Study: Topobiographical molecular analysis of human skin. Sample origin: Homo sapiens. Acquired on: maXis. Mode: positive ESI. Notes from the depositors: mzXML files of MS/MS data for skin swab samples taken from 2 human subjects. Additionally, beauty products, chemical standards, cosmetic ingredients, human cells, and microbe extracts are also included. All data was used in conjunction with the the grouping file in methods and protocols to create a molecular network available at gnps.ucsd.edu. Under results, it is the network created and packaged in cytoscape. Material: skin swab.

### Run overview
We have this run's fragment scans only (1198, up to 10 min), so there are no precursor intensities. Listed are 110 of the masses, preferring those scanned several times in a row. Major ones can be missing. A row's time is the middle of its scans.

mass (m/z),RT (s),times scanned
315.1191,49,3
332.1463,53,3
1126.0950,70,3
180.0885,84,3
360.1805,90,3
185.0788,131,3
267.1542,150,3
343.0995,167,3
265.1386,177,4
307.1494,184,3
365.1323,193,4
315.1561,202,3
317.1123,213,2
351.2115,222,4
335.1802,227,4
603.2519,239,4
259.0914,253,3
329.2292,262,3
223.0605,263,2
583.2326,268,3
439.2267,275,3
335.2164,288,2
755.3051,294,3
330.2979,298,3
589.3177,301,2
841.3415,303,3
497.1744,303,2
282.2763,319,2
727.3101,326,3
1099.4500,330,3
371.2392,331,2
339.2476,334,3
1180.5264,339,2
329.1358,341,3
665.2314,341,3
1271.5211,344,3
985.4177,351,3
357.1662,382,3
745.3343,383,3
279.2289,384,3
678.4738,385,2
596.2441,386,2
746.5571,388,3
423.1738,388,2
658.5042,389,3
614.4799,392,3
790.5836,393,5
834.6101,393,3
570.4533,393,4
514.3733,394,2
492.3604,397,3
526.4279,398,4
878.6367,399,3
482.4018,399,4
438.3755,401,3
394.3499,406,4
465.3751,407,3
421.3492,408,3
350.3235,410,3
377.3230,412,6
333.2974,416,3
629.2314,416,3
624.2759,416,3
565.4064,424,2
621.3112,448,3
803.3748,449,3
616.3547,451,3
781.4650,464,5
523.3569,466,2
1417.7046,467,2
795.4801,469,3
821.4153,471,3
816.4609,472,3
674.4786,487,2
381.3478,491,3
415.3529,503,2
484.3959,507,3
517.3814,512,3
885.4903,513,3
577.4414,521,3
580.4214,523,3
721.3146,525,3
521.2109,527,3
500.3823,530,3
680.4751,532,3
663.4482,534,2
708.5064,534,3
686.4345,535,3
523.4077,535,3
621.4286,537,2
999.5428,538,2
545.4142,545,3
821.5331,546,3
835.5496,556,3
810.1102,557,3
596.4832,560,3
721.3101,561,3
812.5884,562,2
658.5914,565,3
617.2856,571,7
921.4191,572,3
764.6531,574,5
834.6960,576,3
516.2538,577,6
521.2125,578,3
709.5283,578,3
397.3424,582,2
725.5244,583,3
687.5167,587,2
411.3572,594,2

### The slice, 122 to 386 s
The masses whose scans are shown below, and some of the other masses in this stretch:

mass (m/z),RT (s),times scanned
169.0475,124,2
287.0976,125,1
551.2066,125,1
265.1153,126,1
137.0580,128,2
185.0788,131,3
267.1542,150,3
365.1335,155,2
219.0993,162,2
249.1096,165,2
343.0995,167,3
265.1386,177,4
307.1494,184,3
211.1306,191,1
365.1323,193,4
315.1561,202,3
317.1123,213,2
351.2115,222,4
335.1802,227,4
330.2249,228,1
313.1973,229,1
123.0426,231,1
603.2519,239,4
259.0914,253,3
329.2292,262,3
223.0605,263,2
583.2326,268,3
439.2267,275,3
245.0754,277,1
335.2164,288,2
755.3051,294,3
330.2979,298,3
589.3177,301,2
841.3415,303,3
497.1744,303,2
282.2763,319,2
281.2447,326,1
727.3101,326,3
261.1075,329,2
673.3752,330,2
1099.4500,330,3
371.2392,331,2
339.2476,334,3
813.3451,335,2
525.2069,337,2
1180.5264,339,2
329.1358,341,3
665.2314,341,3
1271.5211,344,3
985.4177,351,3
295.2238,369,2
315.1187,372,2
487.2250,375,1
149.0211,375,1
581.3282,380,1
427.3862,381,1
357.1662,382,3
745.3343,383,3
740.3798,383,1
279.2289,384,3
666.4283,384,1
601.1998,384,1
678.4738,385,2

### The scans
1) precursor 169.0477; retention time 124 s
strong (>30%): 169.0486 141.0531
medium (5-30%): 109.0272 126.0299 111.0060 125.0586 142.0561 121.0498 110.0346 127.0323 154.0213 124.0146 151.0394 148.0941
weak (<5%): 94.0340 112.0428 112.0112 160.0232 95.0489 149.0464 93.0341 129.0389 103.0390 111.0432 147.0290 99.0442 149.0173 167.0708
The ion is C8H9O4+. This scan alone may not settle the call.
Fragment ions:
  169.0486: C8H9O4+ (precursor)
  151.0394: C8H7O3+ (H2O lost)
  141.0531: C7H9O3+ (CO lost)
  125.0586: C7H9O2+ (CO2 lost)
  111.0432: C6H7O2+ (C2H2O2 lost)
  111.0060: C5H3O3+ (C3H6O lost)
  109.0272: C6H5O2+ (C2H4O2 lost)
  103.0390: C4H7O3+ (C4H2O lost)
  99.0442: C5H7O2+ (C3H2O2 lost)
  95.0489: C6H7O+ (C2H2O3 lost)
  93.0341: C6H5O+ (C2H4O3 lost)

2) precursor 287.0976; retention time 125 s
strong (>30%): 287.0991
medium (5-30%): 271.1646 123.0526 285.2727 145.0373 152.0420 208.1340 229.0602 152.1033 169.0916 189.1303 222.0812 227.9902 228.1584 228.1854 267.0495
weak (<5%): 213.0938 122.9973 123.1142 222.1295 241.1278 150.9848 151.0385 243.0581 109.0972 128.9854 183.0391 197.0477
The ion is C13H16N2NaO4+. This ion alone may not settle the call.

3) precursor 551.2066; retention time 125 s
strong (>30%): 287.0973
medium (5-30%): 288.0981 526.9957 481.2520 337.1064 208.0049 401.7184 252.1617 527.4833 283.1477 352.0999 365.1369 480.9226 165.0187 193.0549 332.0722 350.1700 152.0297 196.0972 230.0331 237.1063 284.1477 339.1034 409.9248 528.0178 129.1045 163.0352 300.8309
Likely Phenylacetylglutamine, NC(=O)CCC(NC(=O)Cc1ccccc1)C(=O)O (C13H16N2O4, [2M+Na]+). Class: Carboxylic acids and derivatives. This ion alone may not settle the call.
Fragment ions:
  208.0049: C3H7NNaO8+
  196.0972: C10H14NO3+
  165.0187: C8H5O4+

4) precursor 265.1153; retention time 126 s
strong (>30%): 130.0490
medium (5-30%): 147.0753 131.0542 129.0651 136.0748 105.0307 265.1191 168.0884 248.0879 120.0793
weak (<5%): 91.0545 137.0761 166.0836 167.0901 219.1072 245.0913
Elutes with scan 3, and together they fit one molecule, C13H16N2O4, as [2M+Na]+ there and [M+H]+ here. Best structure, with high confidence: Phenylacetylglutamine, NC(=O)CCC(NC(=O)Cc1ccccc1)C(=O)O (C13H16N2O4, [M+H]+).
Possible structures for C13H16N2O4 [M+H]+ (probability):
  Phenylacetylglutamine, NC(=O)CCC(NC(=O)Cc1ccccc1)C(=O)O (92%)
  not listed (8%)
Fragment ions:
  265.1191: C13H17N2O4+ (precursor)
  248.0879: C13H14NO4+ (NH3 lost)
  166.0836: C9H12NO2+ (C4H5NO2 lost)
  147.0753: C5H11N2O3+ (piece *NC(CCC(N)=O)C(=O)O)
  136.0748: C8H10NO+ (piece *NC(=O)Cc1ccccc1)
  130.0490: C5H8NO3+ (piece *C(CCC(N)=O)C(=O)O)
  129.0651: C5H9N2O2+
  120.0793: C8H10N+
  105.0307: C2H5N2O3+
  91.0545: C7H7+ benzyl/tropylium

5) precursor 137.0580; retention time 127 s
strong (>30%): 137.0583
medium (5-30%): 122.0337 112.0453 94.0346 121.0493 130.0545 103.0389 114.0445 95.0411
Ion formula probably C8H9O2+. This scan alone may not settle the call.

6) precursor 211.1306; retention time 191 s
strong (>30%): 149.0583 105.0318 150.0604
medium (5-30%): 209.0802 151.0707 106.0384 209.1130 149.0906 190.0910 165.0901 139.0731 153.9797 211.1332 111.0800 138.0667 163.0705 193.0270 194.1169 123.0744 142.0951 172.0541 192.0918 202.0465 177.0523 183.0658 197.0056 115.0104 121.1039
Likely formula C12H18O3 ([M+H]+, ion C12H19O3+). This scan alone may not settle the call.
Fragment ions:
  211.1332: C12H19O3+ (precursor)
  165.0901: C10H13O2+ (C2H6O lost)
  149.0583: C9H9O2+
  139.0731: C8H11O2+ (C4H8O lost)
  111.0800: C7H11O+
  105.0318: C7H5O+

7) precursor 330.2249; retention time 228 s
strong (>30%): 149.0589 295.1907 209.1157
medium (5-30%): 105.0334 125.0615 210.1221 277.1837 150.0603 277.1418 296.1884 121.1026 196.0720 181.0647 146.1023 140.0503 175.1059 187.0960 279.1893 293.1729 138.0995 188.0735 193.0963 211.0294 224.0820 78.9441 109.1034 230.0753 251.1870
Ion formula probably C17H32NO5+.
Fragment ions:
  295.1907: C17H27O4+ (H2O + NH3 lost)
  187.0960: C9H15O4+
  149.0589: C9H9O2+
  140.0503: C10H6N+
  105.0334: C7H5O+

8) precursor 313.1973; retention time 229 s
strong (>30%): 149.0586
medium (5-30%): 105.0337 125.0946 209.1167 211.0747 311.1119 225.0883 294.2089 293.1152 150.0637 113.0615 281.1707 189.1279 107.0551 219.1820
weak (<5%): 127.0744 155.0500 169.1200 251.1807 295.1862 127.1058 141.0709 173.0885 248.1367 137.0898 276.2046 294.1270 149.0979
Ion formula probably C17H29O5+. This scan alone may not settle the call.
Possible structures for C17H28O5 [M+H]+ (probability):
  Arteether, CCOC1OC2OC3(C)CCC4C(C)CCC(C1C)C24OO3 (41%)
  not listed (59%)
Fragment ions:
  295.1862: C17H27O4+ (H2O lost)
  281.1707: C16H25O4+ (CH4O lost)
  209.1167: C12H17O3+
  169.1200: C10H17O2+
  155.0500: C11H7O+
  149.0586: C9H9O2+
  141.0709: C11H9+
  127.0744: C7H11O2+
  125.0946: C8H13O+
  105.0337: C7H5O+

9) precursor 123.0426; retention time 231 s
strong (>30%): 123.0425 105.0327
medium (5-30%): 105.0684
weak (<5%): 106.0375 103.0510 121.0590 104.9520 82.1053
Ion formula probably C7H7O2+. This scan alone may not settle the call.
Fragment ions:
  123.0425: C7H7O2+ (precursor)
  105.0327: C7H5O+ (H2O lost)

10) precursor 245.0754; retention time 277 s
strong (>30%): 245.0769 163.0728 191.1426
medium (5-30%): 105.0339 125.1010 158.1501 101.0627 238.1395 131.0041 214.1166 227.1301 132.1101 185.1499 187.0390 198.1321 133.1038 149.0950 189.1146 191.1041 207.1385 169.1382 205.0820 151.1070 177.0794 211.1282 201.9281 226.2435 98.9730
Ion formula probably C12H14NaO4+. This ion alone may not settle the call.

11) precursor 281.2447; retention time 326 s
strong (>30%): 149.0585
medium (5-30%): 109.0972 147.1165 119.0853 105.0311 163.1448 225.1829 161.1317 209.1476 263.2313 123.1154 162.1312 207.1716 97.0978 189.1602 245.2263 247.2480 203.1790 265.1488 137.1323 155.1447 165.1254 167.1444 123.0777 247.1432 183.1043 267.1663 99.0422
Ion formula probably C18H33O2+.

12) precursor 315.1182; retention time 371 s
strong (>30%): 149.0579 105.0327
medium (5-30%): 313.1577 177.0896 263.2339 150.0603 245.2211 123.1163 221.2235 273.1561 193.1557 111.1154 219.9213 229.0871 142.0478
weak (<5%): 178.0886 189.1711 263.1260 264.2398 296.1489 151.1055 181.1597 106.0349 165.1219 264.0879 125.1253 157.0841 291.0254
Likely Diethylene glycol dibenzoate, O=C(OCCOCCOC(=O)c1ccccc1)c1ccccc1 (C18H18O5, [M+H]+).
Possible structures for C18H18O5 [M+H]+ (probability):
  Diethylene glycol dibenzoate, O=C(OCCOCCOC(=O)c1ccccc1)c1ccccc1 (81%)
  not listed (19%)
Fragment ions:
  229.0871: C14H13O3+ (C4H6O2 lost)
  177.0896: C11H13O2+
  157.0841: C8H13O3+
  149.0579: C9H9O2+ (piece *CCOC(=O)c1ccccc1)
  105.0327: C7H5O+ benzoyl

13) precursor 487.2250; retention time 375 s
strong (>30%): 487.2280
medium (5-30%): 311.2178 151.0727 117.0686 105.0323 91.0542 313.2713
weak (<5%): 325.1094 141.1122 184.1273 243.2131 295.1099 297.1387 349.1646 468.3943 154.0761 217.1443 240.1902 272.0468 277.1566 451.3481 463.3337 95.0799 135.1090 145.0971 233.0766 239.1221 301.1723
Ion formula probably C25H36NaO8+. This ion alone may not settle the call.

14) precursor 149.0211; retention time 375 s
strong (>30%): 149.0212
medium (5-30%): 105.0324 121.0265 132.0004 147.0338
Ion formula probably C6H6NaO3+.
Possible structures for C6H6O3 [M+Na]+ (probability):
  Methyl 2-furoate, COC(=O)c1ccco1 (37%)
  not listed (63%)
Fragment ions:
  149.0212: C6H6NaO3+ (precursor)
  121.0265: C5H6NaO2+ (CO lost)
  105.0324: C5H6NaO+ (CO2 lost)

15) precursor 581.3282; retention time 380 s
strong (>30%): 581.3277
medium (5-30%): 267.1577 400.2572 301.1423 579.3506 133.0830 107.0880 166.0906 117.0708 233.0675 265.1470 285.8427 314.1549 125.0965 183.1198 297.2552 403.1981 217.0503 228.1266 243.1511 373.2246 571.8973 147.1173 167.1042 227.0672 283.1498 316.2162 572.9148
Ion formula probably C29H50NaO10+. This ion alone may not settle the call.

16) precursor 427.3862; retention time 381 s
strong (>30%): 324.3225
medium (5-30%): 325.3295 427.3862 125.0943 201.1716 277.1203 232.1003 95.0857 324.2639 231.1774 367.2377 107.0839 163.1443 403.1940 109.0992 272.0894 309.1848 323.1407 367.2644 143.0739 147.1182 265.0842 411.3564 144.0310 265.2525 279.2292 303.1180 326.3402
[M+H]+ of C25H50N2O3; a weak lead is carboxymethyl-dimethyl-[3-(octadecanoylamino)propyl]azanium, CCCCCCCCCCCCCCCCCC(=O)NCCC[N+](C)(C)CC(=O)[O-] or something close to it. This scan alone may not settle the call.
Fragment ions:
  427.3862: C25H51N2O3+ (precursor)
  411.3564: C24H47N2O3+ (CH4 lost)
  326.3402: C21H44NO+
  324.3225: C21H42NO+
  265.2525: C18H33O+
  163.1443: C7H19N2O2+
  125.0943: C8H13O+
  109.0992: C8H13+
  107.0839: C8H11+
  95.0857: C7H11+

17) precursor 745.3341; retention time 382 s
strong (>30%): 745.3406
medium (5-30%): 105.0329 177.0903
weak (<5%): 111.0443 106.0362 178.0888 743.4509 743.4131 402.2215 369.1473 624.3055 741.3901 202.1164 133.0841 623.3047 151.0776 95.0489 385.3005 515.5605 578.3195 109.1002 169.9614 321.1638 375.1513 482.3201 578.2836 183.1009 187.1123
Likely formula C37H54O14 ([M+Na]+, ion C37H54NaO14+). This ion alone may not settle the call.
Fragment ions:
  745.3406: C37H54NaO14+ (precursor)
  187.1123: C13H15O+
  183.1009: C10H15O3+
  177.0903: C11H13O2+
  133.0841: C6H13O3+
  111.0443: C6H7O2+
  109.1002: C8H13+
  105.0329: C7H5O+
  95.0489: C6H7O+

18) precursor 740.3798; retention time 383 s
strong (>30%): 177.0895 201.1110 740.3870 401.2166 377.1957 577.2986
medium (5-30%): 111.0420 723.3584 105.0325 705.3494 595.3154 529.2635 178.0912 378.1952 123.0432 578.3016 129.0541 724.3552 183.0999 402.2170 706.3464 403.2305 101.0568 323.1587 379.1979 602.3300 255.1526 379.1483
Elutes with scan 17, and the two masses fit one molecule, C37H54O14, as [M+Na]+ there and [M+NH4]+ here. That would make the ion C37H58NO14+.
Fragment ions:
  740.3870: C37H58NO14+ (precursor)
  724.3552: C36H54NO14+ (CH4 lost)
  723.3584: C37H55O14+ (NH3 lost)
  706.3464: C36H52NO13+
  705.3494: C37H53O13+ (H2O + NH3 lost)
  577.2986: C31H45O10+
  529.2635: C26H41O11+
  403.2305: C20H35O8+
  401.2166: C20H33O8+
  377.1957: C21H29O6+
  323.1587: C21H23O3+
  201.1110: C10H17O4+
  183.0999: C10H15O3+
  177.0895: C11H13O2+
  129.0541: C6H9O3+
  123.0432: C7H7O2+
  111.0420: C6H7O2+
  105.0325: C7H5O+

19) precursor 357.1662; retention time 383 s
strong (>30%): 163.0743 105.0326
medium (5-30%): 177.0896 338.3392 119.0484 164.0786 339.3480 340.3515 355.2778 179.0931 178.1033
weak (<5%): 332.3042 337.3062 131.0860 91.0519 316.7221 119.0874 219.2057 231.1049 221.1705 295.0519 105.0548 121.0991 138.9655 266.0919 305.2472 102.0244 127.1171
Likely formula C21H24O5 ([M+H]+, ion C21H25O5+). This scan alone may not settle the call.
Fragment ions:
  177.0896: C11H13O2+
  163.0743: C10H11O2+
  131.0860: C10H11+
  119.0484: C8H7O+
  105.0326: C7H5O+

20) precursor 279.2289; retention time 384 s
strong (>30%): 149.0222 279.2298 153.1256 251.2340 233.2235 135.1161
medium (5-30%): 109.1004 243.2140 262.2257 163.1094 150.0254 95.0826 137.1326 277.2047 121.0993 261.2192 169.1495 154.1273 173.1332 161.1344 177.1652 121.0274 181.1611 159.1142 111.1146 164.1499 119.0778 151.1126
Ion formula probably C18H31O2+. This scan alone may not settle the call.
Fragment ions:
  279.2298: C18H31O2+ (precursor)
  261.2192: C18H29O+ (H2O lost)
  251.2340: C17H31O+ (CO lost)
  233.2235: C17H29+ (CH2O2 lost)
  163.1094: C11H15O+
  153.1256: C10H17O+
  151.1126: C10H15O+
  137.1326: C10H17+
  135.1161: C10H15+
  121.0993: C9H13+
  111.1146: C8H15+
  109.1004: C8H13+

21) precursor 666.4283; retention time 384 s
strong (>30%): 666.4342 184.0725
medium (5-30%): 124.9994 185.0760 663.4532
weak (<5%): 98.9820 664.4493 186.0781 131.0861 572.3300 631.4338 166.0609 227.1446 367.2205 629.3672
Ion formula probably C33H65NO10P+.
Fragment ions:
  666.4342: C33H65NO10P+ (precursor)
  124.9994: C2H6O4P+
  98.9820: H4O4P+

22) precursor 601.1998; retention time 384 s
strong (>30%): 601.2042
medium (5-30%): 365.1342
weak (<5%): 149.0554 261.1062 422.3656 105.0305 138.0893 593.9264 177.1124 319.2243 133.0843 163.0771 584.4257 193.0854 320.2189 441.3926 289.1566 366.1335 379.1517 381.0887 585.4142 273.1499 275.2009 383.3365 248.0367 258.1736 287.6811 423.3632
Ion formula probably C32H34NaO10+. This ion alone may not settle the call.

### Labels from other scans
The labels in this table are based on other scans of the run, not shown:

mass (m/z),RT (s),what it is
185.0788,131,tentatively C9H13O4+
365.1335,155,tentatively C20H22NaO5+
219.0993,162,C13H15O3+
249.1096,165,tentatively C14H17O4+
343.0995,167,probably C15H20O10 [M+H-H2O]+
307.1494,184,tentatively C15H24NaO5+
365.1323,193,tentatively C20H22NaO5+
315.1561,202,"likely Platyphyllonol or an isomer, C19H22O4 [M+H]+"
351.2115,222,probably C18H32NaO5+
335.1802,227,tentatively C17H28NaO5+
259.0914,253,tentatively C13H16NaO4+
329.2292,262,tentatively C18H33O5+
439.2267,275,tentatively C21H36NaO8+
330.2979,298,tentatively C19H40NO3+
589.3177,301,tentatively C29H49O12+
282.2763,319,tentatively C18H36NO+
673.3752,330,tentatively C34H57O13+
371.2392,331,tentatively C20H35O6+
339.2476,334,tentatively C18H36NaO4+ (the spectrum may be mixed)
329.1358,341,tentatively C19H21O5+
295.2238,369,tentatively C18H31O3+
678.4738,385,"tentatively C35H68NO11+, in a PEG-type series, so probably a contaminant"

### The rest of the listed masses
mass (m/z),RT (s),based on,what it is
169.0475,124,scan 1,probably C8H9O4+
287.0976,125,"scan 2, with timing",probably [M+Na]+ of the molecule that gives 265.1153 (Phenylacetylglutamine)
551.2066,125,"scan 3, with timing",probably [2M+Na]+ of the molecule that gives 265.1153 (Phenylacetylglutamine)
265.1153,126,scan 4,"Phenylacetylglutamine, C13H16N2O4 [M+H]+"
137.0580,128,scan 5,tentatively C8H9O2+
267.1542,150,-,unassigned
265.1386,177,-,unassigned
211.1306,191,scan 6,probably C12H18O3 [M+H]+
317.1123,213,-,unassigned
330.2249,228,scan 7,tentatively C17H32NO5+
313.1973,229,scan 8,tentatively C17H29O5+
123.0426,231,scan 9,tentatively C7H7O2+
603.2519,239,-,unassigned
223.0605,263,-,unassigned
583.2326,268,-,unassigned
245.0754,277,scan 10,tentatively C12H14NaO4+
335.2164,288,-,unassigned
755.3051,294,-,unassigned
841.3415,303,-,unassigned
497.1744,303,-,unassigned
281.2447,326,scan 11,tentatively C18H33O2+
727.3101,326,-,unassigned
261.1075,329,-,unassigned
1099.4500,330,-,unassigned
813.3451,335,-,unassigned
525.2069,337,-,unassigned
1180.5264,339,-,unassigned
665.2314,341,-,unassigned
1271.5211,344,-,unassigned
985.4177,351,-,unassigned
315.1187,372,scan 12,"likely Diethylene glycol dibenzoate, C18H18O5 [M+H]+, usually a lab contaminant"
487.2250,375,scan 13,tentatively C25H36NaO8+
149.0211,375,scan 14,tentatively C6H6NaO3+
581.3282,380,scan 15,tentatively C29H50NaO10+
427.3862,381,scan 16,"tentatively carboxymethyl-dimethyl-[3-(octadecanoylamino)propyl]azanium or an isomer, C25H50N2O3 [M+H]+, usually a lab contaminant"
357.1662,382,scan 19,probably C21H24O5 [M+H]+
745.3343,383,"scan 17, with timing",probably [M+Na]+ of the molecule that gives 740.3798 (C37H54O14)
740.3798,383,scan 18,probably C37H54O14 [M+NH4]+
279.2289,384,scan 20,tentatively C18H31O2+
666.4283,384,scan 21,tentatively C33H65NO10P+
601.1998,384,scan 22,tentatively C32H34NaO10+

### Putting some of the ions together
- At 126 s, 3 masses probably come from one molecule, Phenylacetylglutamine (C13H16N2O4): 265.1153 [M+H]+, 287.0976 [M+Na]+ and 551.2066 [2M+Na]+.
- At 383 s, 2 masses probably come from one molecule, C37H54O14: 740.3798 [M+NH4]+ and 745.3343 [M+Na]+.